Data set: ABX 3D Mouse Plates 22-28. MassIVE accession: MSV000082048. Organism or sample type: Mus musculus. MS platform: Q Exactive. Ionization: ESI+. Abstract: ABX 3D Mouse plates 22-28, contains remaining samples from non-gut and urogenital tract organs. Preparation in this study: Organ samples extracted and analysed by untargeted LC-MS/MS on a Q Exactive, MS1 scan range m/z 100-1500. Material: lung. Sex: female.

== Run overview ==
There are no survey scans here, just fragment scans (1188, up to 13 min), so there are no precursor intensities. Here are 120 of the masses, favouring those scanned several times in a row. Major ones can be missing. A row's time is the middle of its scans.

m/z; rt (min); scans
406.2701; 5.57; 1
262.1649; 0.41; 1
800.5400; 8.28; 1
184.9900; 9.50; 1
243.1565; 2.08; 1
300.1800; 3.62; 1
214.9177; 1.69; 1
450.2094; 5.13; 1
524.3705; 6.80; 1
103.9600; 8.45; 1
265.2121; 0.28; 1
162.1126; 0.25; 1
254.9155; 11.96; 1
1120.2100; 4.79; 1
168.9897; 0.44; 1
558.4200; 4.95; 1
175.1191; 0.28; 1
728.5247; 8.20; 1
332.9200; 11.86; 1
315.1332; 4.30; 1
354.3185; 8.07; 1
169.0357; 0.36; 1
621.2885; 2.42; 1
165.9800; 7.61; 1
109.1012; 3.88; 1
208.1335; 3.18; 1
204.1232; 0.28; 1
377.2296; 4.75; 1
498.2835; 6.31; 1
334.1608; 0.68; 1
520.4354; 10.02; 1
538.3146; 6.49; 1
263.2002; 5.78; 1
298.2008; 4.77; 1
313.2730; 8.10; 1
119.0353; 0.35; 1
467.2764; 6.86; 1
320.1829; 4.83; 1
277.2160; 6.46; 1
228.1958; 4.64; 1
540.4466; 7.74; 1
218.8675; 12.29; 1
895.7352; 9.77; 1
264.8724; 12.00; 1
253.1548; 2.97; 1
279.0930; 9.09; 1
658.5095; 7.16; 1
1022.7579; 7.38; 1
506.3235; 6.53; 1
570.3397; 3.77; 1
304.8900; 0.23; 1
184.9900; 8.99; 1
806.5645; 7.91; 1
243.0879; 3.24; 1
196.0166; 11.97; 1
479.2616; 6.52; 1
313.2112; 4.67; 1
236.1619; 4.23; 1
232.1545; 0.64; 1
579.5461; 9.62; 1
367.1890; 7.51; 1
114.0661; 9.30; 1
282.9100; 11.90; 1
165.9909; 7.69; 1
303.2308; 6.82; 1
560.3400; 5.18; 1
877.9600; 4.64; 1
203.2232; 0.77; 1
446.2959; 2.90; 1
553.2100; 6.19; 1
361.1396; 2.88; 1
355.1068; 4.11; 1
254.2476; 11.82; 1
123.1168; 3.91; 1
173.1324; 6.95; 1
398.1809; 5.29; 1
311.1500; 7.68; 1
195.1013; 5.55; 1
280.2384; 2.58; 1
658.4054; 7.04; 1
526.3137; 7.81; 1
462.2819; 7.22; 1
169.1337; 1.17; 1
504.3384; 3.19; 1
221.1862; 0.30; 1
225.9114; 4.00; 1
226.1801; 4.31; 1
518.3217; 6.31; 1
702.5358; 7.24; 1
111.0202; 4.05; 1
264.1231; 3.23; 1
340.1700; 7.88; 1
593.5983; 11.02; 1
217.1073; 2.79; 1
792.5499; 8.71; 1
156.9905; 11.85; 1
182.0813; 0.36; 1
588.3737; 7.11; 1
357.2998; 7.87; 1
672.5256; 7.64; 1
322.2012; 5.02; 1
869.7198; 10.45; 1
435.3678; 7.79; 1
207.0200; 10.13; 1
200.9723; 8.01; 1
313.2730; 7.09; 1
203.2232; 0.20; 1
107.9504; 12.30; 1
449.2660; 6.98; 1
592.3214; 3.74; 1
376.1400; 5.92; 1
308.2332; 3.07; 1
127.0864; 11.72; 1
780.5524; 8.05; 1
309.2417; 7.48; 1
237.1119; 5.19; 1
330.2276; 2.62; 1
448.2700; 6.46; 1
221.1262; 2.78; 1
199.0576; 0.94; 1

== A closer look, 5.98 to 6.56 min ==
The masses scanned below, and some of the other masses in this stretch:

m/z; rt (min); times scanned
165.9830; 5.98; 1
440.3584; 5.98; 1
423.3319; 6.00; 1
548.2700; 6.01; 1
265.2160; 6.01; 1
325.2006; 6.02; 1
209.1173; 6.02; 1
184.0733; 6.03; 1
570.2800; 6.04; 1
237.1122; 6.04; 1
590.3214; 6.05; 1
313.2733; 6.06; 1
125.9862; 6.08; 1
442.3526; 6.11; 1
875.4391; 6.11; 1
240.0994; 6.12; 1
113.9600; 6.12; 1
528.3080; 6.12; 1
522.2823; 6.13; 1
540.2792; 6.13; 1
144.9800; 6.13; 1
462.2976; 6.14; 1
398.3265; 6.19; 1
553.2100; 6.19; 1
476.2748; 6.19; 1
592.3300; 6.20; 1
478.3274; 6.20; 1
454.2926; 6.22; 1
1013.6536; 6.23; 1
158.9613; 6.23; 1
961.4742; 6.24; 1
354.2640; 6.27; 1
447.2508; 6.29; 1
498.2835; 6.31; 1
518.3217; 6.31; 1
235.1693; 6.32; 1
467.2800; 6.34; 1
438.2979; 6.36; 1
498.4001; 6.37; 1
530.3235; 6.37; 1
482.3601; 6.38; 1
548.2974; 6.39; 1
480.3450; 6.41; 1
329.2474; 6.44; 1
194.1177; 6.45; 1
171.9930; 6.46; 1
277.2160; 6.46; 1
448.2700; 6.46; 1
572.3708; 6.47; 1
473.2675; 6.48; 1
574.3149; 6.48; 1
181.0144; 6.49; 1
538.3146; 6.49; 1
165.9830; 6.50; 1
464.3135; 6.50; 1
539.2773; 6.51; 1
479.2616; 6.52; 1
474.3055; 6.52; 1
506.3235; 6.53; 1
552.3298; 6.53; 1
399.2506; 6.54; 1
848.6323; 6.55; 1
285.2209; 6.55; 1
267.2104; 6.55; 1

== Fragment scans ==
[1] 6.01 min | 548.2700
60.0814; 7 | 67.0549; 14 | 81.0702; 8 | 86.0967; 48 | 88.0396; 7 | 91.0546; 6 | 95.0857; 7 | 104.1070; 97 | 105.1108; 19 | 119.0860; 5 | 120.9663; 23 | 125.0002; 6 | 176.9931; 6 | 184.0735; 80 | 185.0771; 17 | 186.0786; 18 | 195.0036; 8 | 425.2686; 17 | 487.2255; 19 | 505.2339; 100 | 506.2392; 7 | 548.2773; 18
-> Small ions: 104.1070 C5H14NO+, 95.0857 C7H11+, 86.0967 C5H12N+, 81.0702 C6H9+, 67.0549 C5H7+. Often a marker: 104.1070 (choline); isomers are possible. No confident formula. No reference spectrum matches.

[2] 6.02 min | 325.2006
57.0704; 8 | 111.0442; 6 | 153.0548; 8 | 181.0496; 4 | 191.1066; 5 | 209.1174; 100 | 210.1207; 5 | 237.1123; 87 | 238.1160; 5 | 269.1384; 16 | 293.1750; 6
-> Precursor loses C4H8 to 269.1384. Likely formula C18H28O5 ([M+H]+, ion C18H29O5+).

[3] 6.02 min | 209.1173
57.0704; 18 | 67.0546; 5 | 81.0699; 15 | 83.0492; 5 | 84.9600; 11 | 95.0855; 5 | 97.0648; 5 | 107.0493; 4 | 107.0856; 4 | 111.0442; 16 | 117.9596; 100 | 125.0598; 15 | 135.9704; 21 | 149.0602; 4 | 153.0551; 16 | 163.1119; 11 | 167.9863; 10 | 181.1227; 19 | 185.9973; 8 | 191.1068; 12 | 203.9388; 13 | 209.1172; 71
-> Precursor loses H2O to 191.1068, CO to 181.1227, CH2O2 to 163.1119, C4H8 to 153.0551. Fragments: 181.1227 C11H17O2+, 153.0551 C8H9O3+, 125.0598 C7H9O2+, 111.0442 C6H7O2+, 81.0699 C6H9+, 57.0704 C4H9+. Ion formula probably C12H17O3+.

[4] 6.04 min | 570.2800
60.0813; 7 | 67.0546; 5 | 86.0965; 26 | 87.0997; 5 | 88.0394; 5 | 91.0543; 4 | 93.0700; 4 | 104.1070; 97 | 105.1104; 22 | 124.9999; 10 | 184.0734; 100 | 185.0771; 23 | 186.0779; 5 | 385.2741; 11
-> Fragments: 385.2741 C25H37O3+, 184.0734 C5H15NO4P+, 104.1070 C5H14NO+, 86.0965 C5H12N+. Tentatively the lipid LPS 22:6 (C28H44NO9P, [M+H]+).

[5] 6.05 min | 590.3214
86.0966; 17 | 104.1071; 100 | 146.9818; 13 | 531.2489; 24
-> Precursor loses C3H9N to 531.2489. Assigned product ions: 531.2489 C27H41NaO7P+, 104.1071 C5H14NO+. Tentatively the lipid LPC 22:6 (C30H50NO7P, [M+Na]+).

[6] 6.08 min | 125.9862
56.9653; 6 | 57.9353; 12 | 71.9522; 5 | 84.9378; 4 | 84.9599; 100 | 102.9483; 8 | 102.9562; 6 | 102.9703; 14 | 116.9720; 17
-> Likely inorganic or metal-containing ion.

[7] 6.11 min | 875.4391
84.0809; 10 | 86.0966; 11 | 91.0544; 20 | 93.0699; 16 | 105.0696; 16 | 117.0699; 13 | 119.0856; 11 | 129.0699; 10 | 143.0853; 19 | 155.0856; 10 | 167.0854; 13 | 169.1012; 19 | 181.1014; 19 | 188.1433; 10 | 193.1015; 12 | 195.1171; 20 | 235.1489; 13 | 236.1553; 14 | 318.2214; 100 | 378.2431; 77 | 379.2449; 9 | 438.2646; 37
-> Small ions: 169.1012 C13H13+, 143.0853 C11H11+, 105.0696 C8H9+, 93.0699 C7H9+, 91.0544 C7H7+. Often a marker: 91.0544 (benzyl or tropylium); isomers are possible. No confident formula. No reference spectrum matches.

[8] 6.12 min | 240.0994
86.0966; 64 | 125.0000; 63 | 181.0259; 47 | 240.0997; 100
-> Precursor loses C3H9N to 181.0259. Assigned ions: 125.0000 C2H6O4P+, 86.0966 C5H12N+. Tentatively C[N+](C)(C)CCOP(=O)(O)OCCC=O or a related isomer (C8H19NO5P, [M]+). Class: Organic phosphoric acids and derivatives.

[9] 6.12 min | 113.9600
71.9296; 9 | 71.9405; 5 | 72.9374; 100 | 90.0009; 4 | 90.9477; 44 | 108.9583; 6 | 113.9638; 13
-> Likely inorganic or metal-containing ion.

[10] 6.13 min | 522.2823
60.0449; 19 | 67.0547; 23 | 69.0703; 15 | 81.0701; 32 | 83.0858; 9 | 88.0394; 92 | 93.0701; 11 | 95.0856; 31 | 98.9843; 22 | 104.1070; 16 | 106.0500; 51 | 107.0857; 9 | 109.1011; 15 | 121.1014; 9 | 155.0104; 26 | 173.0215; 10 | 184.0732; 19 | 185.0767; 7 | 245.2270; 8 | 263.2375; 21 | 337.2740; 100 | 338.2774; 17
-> Fragment formulas: 337.2740 C21H37O3+, 106.0500 C3H8NO3+, 88.0394 C3H6NO2+, 81.0701 C6H9+. Tentatively the lipid LPS 18:2 (C24H44NO9P, [M+H]+).

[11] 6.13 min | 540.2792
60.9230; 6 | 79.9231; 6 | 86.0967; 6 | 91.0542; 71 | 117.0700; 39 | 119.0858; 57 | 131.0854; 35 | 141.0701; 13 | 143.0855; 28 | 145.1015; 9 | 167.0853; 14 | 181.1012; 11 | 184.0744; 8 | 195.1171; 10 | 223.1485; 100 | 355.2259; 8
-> Fragment formulas: 223.1485 C17H19+, 119.0858 C9H11+, 117.0700 C9H9+, 91.0542 C7H7+. Likely formula C27H38O10 ([M+NH4]+, ion C27H42NO10+).

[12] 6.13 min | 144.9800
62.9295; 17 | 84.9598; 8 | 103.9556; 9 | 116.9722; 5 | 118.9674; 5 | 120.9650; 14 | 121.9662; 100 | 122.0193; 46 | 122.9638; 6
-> Likely inorganic or metal-containing ion.

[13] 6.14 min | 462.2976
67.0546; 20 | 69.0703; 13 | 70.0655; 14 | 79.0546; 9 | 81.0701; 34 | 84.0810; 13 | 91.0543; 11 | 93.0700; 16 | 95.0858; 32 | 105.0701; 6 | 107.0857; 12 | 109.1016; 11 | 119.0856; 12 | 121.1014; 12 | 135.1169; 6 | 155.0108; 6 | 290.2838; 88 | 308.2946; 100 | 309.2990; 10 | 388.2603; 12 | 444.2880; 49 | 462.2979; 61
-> Precursor loses H2O to 444.2880. Peaks explained: 308.2946 C20H38NO+, 290.2838 C20H36N+. Probably LPE O-18:3, C23H44NO6P, as [M+H]+.

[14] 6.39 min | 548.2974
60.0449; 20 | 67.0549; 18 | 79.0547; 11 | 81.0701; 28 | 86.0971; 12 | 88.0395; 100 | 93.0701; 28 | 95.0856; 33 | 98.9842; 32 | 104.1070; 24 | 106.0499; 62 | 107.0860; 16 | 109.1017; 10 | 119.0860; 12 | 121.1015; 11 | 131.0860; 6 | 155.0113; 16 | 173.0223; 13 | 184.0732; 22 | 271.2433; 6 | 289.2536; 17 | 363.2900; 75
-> Assigned ions: 363.2900 C23H39O3+, 106.0499 C3H8NO3+, 98.9842 H4O4P+, 95.0856 C7H11+, 93.0701 C7H9+, 88.0395 C3H6NO2+. Tentatively the lipid LPS 20:3 (C26H46NO9P, [M+H]+).

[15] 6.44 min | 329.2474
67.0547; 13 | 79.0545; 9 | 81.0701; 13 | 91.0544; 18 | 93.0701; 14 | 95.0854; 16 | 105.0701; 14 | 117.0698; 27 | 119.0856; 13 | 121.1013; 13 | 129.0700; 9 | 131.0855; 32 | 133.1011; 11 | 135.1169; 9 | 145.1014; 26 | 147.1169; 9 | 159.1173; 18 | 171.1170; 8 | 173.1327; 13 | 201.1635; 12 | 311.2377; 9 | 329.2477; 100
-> Precursor loses H2O to 311.2377. Assigned product ions: 145.1014 C11H13+, 131.0855 C10H11+, 117.0698 C9H9+. Probably FA 22:5;O, C22H34O3, as [M+H-H2O]+.

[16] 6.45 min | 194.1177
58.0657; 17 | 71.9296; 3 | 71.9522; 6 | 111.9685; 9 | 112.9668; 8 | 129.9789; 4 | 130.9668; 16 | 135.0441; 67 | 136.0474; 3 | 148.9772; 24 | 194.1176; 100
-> Precursor loses C3H9N to 135.0441. Fragment formulas: 135.0441 C8H7O2+, 58.0657 C3H8N+. Tentatively (4-carboxyphenyl)methyl-trimethylazanium, C[N+](C)(C)Cc1ccc(C(=O)O)cc1 (C11H16NO2, [M]+).
Ranked candidates for C11H16NO2 [M]+:
- (4-carboxyphenyl)methyl-trimethylazanium, C[N+](C)(C)Cc1ccc(C(=O)O)cc1 (53%)
- not listed (47%)

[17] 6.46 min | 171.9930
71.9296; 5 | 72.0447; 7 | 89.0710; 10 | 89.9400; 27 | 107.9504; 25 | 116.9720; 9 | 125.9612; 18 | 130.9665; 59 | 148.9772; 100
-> Likely inorganic or metal-containing ion.

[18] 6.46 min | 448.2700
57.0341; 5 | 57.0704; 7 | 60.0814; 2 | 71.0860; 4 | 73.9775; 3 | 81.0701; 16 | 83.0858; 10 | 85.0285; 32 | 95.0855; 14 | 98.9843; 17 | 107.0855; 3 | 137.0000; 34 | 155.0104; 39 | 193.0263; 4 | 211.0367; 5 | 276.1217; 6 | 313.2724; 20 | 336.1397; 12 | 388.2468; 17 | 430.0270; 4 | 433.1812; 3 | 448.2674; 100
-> Small ions: 95.0855 C7H11+, 85.0285 C4H5O2+, 83.0858 C6H11+, 81.0701 C6H9+, 57.0704 C4H9+. Often a marker: 85.0285 (the acylcarnitine marker); isomers are possible. No confident formula. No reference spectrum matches.

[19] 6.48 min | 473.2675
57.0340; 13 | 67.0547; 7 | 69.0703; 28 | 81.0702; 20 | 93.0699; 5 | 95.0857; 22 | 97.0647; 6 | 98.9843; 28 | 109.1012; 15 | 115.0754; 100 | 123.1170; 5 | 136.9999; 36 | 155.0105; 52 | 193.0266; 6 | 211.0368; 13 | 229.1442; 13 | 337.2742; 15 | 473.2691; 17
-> Small ions: 115.0754 C6H11O2+, 109.1012 C8H13+, 95.0857 C7H11+, 81.0702 C6H9+, 69.0703 C5H9+. No confident formula. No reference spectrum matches.

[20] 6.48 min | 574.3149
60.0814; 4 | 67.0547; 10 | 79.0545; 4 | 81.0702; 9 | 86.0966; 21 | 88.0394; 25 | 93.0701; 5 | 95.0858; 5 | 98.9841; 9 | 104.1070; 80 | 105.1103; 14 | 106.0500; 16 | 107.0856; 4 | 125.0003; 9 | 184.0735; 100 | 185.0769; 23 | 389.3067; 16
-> Peaks explained: 184.0735 C5H15NO4P+, 104.1070 C5H14NO+, 88.0394 C3H6NO2+, 86.0966 C5H12N+. Probably LPS 22:4, C28H48NO9P, as [M+H]+.

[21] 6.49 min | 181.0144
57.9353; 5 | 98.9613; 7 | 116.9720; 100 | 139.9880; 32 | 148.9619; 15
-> Likely inorganic or metal-containing ion.

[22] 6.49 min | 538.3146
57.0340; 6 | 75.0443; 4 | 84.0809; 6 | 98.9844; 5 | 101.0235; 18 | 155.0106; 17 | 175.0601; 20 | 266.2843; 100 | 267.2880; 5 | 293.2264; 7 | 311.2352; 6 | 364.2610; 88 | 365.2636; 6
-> Assigned ions: 364.2610 C18H39NO4P+, 266.2843 C18H36N+. Tentatively the lipid PE O-20:2;O2 (C25H48NO9P, [M+H]+).

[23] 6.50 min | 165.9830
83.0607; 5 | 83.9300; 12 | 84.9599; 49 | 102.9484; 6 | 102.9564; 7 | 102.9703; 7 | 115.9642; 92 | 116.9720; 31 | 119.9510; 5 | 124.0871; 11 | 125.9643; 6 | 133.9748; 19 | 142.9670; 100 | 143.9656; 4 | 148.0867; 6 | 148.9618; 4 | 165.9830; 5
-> Likely inorganic or metal-containing ion.

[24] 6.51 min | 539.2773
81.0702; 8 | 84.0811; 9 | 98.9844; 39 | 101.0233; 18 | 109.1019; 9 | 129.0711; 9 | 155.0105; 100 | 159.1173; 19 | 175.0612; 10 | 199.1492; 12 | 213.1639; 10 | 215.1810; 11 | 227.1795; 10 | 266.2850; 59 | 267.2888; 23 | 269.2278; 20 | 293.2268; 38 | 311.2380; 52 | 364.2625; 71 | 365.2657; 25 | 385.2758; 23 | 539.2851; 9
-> Small ions: 159.1173 C12H15+, 109.1019 C8H13+, 101.0233 C4H5O3+, 84.0811 C5H10N+, 81.0702 C6H9+. No confident formula. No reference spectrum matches.

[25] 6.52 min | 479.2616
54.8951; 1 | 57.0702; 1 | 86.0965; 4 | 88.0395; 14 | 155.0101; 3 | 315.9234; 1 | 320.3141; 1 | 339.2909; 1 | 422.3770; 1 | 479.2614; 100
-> Small ions: 88.0395 C3H6NO2+, 86.0965 C5H12N+, 57.0702 C4H9+. Often a marker: 86.0965 (leucine or isoleucine immonium); isomers are possible. No confident formula. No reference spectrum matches.

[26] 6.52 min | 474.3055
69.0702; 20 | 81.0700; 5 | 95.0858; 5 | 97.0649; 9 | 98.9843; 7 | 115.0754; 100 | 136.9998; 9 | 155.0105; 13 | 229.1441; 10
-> Peaks explained: 229.1441 C12H21O4+, 115.0754 C6H11O2+, 97.0649 C6H9O+, 95.0858 C7H11+, 81.0700 C6H9+, 69.0702 C5H9+. Tentatively 1,8,15,22-tetraoxacyclooctacosane-2,9,16,23-tetrone, O=C1CCCCCOC(=O)CCCCCOC(=O)CCCCCOC(=O)CCCCCO1 (C24H40O8, [M+NH4]+).
Ranked candidates for C24H40O8 [M+NH4]+:
- 1,8,15,22-tetraoxacyclooctacosane-2,9,16,23-tetrone, O=C1CCCCCOC(=O)CCCCCOC(=O)CCCCCOC(=O)CCCCCO1 (52%)
- CC1CCCC(=O)OC(C)CCCC(=O)OC(C)CCCC(=O)OC(C)CCCC(=O)O1 (in silico) (4%)
- not listed (44%)

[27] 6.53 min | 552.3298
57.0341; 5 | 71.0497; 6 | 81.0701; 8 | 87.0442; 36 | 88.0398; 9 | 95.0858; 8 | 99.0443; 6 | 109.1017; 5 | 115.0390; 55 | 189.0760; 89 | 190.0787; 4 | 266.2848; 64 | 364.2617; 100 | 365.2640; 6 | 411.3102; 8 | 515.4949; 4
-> Assigned ions: 364.2617 C18H39NO4P+, 266.2848 C18H36N+, 189.0760 C8H13O5+, 115.0390 C5H7O3+, 88.0398 C3H6NO2+, 87.0442 C4H7O2+. Ion formula probably C26H51NO9P+.

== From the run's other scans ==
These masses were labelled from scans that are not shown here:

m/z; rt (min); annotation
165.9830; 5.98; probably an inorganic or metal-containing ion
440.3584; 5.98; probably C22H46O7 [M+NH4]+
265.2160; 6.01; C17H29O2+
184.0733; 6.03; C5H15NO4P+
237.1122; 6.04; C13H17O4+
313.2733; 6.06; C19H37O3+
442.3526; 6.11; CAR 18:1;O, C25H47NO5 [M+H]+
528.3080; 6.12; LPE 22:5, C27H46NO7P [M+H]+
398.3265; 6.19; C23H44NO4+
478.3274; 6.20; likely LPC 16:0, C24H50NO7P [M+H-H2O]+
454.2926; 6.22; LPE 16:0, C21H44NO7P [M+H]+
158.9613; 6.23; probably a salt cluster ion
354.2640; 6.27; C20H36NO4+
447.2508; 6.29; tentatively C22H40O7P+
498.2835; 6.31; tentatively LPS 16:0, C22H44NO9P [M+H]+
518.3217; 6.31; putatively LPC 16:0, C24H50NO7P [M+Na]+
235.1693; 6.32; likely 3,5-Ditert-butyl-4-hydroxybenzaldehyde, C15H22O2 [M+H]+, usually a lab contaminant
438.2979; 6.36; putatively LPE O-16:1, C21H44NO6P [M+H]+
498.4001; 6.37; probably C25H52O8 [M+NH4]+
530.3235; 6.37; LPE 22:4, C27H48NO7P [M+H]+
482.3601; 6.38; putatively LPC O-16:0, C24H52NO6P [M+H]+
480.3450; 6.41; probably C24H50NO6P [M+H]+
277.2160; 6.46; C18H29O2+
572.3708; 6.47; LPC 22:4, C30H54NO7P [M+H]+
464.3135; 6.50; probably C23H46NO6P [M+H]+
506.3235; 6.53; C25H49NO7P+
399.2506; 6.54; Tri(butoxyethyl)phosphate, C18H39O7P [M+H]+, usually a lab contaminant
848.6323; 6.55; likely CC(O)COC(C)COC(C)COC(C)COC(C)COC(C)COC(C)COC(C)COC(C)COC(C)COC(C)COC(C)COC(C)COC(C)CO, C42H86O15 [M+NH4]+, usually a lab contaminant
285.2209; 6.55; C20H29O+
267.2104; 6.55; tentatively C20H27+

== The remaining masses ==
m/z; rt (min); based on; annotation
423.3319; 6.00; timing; probably [M+H]+ of the molecule that gives 440.3584 (C22H46O7)
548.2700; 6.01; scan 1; unknown
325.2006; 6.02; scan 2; probably C18H28O5 [M+H]+
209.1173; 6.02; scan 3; tentatively C12H17O3+
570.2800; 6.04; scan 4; tentatively LPS 22:6, C28H44NO9P [M+H]+
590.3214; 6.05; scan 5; tentatively LPC 22:6, C30H50NO7P [M+Na]+
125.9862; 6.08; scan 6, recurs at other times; probably an inorganic or metal-containing ion (perhaps background, or a peak's tail)
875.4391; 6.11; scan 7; unknown
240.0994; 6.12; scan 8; tentatively C[N+](C)(C)CCOP(=O)(O)OCCC=O or an isomer, C8H19NO5P [M]+
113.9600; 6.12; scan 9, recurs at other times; probably an inorganic or metal-containing ion (perhaps background, or a peak's tail)
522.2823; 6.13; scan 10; tentatively LPS 18:2, C24H44NO9P [M+H]+
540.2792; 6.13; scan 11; probably C27H38O10 [M+NH4]+
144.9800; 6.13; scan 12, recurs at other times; probably an inorganic or metal-containing ion (perhaps background, or a peak's tail)
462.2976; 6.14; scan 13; likely LPE O-18:3, C23H44NO6P [M+H]+
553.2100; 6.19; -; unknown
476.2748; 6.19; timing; probably [M+Na]+ of the molecule that gives 454.2926 (LPE 16:0)
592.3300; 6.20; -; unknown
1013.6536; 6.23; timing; probably [2M+Na]+ of the molecule that gives 518.3217 (putatively LPC 16:0)
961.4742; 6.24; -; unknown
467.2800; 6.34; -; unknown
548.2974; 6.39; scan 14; tentatively LPS 20:3, C26H46NO9P [M+H]+
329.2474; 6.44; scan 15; likely FA 22:5;O, C22H34O3 [M+H-H2O]+
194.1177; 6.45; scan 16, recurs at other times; tentatively (4-carboxyphenyl)methyl-trimethylazanium, C11H16NO2 [M]+, usually a lab contaminant (perhaps background, or a peak's tail)
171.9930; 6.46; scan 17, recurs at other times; probably an inorganic or metal-containing ion (perhaps background, or a peak's tail)
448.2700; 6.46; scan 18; unknown
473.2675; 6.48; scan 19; unknown
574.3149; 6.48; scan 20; likely LPS 22:4, C28H48NO9P [M+H]+
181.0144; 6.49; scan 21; probably an inorganic or metal-containing ion
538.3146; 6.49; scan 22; tentatively PE O-20:2;O2, C25H48NO9P [M+H]+
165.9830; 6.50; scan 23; probably an inorganic or metal-containing ion
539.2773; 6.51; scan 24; unknown
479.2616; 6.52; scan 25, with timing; probably [M+Na]+ of the molecule that gives 474.3055 (C24H40O8), usually a lab contaminant
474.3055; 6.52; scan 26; tentatively 1,8,15,22-tetraoxacyclooctacosane-2,9,16,23-tetrone, C24H40O8 [M+NH4]+, usually a lab contaminant
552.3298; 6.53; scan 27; tentatively C26H51NO9P+

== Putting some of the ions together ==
- At 5.98 min, 2 masses probably come from one molecule, C22H46O7: 440.3584 [M+NH4]+ and 423.3319 [M+H]+.
- At 6.22 min, 2 masses probably come from one molecule, LPE 16:0 (C21H44NO7P): 454.2926 [M+H]+ and 476.2748 [M+Na]+.
- At 6.31 min, 2 masses probably come from one molecule, putatively LPC 16:0 (C24H50NO7P): 518.3217 [M+Na]+ and 1013.6536 [2M+Na]+.
- At 6.52 min, 2 masses probably come from one molecule, tentatively 1,8,15,22-tetraoxacyclooctacosane-2,9,16,23-tetrone (C24H40O8), usually a lab contaminant: 474.3055 [M+NH4]+ and 479.2616 [M+Na]+.